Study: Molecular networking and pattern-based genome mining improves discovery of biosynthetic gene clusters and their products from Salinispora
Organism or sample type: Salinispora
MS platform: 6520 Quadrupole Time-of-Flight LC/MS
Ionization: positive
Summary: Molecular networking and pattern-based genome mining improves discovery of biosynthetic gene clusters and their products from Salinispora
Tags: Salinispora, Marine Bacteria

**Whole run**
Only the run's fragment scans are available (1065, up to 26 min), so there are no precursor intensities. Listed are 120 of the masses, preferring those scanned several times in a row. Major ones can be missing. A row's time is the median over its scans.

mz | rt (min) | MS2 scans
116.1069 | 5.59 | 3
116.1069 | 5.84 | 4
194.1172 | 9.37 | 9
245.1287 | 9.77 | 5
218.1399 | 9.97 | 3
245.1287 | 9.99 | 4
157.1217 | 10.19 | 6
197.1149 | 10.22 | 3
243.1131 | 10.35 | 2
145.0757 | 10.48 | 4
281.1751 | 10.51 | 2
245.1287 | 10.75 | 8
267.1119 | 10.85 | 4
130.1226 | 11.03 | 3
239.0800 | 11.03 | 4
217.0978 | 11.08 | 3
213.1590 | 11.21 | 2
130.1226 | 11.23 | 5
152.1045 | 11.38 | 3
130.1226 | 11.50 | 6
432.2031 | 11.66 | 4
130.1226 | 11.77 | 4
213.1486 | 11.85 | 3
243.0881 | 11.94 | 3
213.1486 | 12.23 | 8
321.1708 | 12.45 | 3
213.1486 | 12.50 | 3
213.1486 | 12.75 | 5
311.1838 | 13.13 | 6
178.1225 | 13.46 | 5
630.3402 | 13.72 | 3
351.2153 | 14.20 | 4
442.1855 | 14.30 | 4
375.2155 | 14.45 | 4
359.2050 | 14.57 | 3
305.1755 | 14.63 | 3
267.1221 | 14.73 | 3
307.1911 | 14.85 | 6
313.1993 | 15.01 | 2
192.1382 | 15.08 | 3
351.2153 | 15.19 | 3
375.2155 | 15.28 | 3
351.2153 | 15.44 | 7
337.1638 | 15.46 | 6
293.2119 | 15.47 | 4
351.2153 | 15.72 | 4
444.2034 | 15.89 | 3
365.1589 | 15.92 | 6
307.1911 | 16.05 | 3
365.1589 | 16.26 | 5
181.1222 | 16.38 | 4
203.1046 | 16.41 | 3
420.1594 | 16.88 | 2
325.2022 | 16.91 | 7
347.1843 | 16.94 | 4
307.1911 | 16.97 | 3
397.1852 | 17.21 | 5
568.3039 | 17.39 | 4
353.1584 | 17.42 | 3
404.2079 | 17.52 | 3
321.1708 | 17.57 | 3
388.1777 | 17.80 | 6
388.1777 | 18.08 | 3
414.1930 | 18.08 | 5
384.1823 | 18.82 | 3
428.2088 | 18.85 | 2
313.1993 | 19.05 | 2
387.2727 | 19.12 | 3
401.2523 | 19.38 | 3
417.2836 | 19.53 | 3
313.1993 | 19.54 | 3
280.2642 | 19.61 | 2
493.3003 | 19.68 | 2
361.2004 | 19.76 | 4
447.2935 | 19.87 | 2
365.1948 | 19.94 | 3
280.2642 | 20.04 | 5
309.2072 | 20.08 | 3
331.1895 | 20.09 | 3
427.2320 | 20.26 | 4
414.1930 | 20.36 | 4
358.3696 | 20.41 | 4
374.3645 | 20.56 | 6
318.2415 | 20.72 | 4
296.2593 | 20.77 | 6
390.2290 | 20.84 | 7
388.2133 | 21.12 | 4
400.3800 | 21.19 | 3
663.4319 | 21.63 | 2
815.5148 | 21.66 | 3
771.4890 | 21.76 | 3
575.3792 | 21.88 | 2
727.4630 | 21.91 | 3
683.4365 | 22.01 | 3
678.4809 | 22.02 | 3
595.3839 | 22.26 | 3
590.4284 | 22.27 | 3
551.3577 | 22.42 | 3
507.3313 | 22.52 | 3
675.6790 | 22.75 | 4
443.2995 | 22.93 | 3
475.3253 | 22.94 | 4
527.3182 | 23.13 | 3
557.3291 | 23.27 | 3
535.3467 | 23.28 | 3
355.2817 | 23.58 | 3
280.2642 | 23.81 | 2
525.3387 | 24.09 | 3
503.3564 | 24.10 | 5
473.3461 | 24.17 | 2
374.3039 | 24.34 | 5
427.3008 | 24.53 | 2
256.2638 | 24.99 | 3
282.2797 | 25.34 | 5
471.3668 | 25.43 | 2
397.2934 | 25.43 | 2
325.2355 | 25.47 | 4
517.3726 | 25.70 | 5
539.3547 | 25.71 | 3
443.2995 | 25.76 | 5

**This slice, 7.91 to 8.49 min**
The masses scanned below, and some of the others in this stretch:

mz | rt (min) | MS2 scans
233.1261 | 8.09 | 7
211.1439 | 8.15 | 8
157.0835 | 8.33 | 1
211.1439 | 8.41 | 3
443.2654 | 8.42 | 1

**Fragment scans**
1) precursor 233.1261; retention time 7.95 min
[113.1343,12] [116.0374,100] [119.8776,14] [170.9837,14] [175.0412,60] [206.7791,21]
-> The ion is C11H18N2NaO2+. Another ion of the same compound would help confirm this. Much of the strong signal is not assigned to this ion.

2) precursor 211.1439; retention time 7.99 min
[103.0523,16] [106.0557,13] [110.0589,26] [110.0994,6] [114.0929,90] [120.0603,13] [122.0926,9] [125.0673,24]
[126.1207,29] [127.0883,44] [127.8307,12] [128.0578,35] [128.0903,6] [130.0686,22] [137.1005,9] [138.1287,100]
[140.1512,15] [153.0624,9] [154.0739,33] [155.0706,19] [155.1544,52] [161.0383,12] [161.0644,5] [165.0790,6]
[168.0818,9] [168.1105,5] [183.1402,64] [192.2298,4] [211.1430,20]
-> [M+H]+ of C11H18N2O2; a weak lead is Cyclo(proline-leucine), CC(C)CC1NC(=O)C2CCCN2C1=O or something close to it.
Peaks:
  m/z 110.0589 C6H8NO+
  m/z 114.0929 C6H12NO+ (loss of C5H7NO)
  m/z 138.1287 C9H16N+ (loss of C2H3NO2)
  m/z 155.1544 C9H19N2+ (loss of C2O2)
  m/z 211.1430 precursor

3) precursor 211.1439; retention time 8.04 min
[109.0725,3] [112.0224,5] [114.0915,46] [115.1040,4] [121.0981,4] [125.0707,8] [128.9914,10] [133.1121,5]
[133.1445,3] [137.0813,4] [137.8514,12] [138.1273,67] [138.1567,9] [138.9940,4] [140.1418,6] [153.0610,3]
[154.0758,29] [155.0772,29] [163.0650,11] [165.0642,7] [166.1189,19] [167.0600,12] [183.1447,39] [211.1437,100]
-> Cyclo(proline-leucine), CC(C)CC1NC(=O)C2CCCN2C1=O or a close isomer (C11H18N2O2, [M+H]+).

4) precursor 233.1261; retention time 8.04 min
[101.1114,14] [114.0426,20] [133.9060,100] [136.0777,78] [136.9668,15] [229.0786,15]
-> The ion is C11H18N2NaO2+. Another ion of the same compound would help confirm this. Much of the strong signal is not assigned to this ion.

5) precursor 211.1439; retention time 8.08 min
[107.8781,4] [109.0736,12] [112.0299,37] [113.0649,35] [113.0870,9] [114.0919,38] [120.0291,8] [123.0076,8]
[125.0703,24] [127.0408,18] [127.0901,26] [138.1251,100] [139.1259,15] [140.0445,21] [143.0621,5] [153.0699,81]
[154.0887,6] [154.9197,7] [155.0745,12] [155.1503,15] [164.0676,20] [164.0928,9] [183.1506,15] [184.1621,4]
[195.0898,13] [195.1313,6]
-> Ion formula probably C11H19N2O2+. Much of the strong signal is not assigned to this ion.

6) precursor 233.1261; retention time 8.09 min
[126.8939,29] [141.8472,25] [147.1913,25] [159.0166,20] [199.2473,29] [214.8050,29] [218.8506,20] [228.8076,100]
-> Ion formula probably C11H18N2NaO2+. Another ion of the same compound would help confirm this. Much of the strong signal is not assigned to this ion.

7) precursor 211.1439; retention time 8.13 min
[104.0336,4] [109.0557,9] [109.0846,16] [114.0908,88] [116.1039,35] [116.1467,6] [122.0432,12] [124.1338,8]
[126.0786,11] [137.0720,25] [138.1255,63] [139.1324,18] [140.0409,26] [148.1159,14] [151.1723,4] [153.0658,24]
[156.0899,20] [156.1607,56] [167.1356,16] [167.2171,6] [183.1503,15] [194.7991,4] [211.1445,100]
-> [M+H]+ of C11H18N2O2; a weak lead is Cyclo(proline-leucine), CC(C)CC1NC(=O)C2CCCN2C1=O or something close to it.

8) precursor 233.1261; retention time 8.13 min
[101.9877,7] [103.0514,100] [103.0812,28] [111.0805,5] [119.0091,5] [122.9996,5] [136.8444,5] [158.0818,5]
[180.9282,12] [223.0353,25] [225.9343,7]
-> [M+Na]+ of C11H18N2O2; a weak lead is Cyclo(proline-leucine), CC(C)CC1NC(=O)C2CCCN2C1=O or something close to it. Class: Carboxylic acids and derivatives. Another ion of the same compound would help confirm this.
Peaks:
  m/z 111.0805 C7H11O+
  m/z 119.0091 C5H4NaO2+

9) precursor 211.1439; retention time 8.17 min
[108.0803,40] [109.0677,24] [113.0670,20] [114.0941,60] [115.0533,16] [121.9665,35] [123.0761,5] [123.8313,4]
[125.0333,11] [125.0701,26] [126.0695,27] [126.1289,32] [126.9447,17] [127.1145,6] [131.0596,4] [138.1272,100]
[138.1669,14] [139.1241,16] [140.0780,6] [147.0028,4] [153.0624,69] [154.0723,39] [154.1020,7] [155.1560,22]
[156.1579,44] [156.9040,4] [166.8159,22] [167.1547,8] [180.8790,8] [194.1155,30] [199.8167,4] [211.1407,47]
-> Ion formula probably C11H19N2O2+.

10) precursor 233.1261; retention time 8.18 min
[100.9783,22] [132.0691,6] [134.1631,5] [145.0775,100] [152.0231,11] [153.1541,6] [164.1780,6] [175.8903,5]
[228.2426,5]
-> Ion formula probably C11H18N2NaO2+. Another ion of the same compound would help confirm this.
Peaks:
  m/z 145.0775 C9H9N2+

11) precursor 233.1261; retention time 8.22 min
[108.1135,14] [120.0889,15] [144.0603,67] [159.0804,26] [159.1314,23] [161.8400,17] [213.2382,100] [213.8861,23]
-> Ion formula probably C11H18N2NaO2+. Another ion of the same compound would help confirm this. Much of the strong signal is not assigned to this ion.

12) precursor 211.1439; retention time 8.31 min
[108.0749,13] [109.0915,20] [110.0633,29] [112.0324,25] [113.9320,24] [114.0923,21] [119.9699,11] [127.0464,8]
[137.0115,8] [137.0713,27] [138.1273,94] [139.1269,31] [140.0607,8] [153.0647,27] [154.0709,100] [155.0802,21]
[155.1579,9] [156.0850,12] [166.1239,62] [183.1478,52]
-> The ion is C11H19N2O2+. Class: Carboxylic acids and derivatives.
Peaks:
  m/z 114.0923 C6H12NO+ (loss of C5H7NO)
  m/z 137.0713 C7H9N2O+ (loss of C4H10O)
  m/z 138.1273 C9H16N+ (loss of C2H3NO2)
  m/z 153.0647 C7H9N2O2+ (loss of C4H10)
  m/z 155.0802 C7H11N2O2+ (loss of C4H8)
  m/z 166.1239 C10H16NO+ (loss of CH3NO)
  m/z 183.1478 C10H19N2O+ (loss of CO)

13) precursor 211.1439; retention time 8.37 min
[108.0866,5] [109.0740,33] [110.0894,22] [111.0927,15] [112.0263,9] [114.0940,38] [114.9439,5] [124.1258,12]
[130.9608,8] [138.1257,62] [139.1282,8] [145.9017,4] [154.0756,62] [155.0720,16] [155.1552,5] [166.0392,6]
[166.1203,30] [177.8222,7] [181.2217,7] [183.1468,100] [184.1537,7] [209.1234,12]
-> The ion is C11H19N2O2+. Much of the strong signal is not assigned to this ion.

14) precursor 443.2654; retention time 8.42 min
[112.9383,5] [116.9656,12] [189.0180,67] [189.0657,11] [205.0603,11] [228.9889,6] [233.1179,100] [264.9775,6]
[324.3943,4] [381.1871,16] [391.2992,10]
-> The ion is C22H36N4NaO4+. Another ion of the same compound would help confirm this.
Peaks:
  m/z 233.1179 C14H17O3+

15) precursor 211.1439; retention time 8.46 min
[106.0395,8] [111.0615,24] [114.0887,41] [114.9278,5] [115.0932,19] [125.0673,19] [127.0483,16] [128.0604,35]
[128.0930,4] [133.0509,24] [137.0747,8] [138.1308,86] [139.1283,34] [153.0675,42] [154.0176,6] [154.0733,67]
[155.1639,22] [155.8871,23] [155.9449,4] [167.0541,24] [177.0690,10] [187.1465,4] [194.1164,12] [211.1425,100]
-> Ion formula probably C11H19N2O2+. Much of the strong signal is not assigned to this ion.

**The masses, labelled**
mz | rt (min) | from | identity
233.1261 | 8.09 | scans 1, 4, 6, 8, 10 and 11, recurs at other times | tentatively Cyclo(proline-leucine) or an isomer, C11H18N2O2 [M+Na]+ (perhaps background, or a peak's tail)
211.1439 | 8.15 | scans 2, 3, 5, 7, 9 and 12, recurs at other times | likely Cyclo(proline-leucine) or an isomer, C11H18N2O2 [M+H]+ (perhaps background, or a peak's tail)
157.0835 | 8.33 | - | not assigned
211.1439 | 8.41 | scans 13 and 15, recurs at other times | probably C11H19N2O2+ (the spectrum may be mixed) (perhaps background, or a peak's tail)
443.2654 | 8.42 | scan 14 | probably C22H36N4NaO4+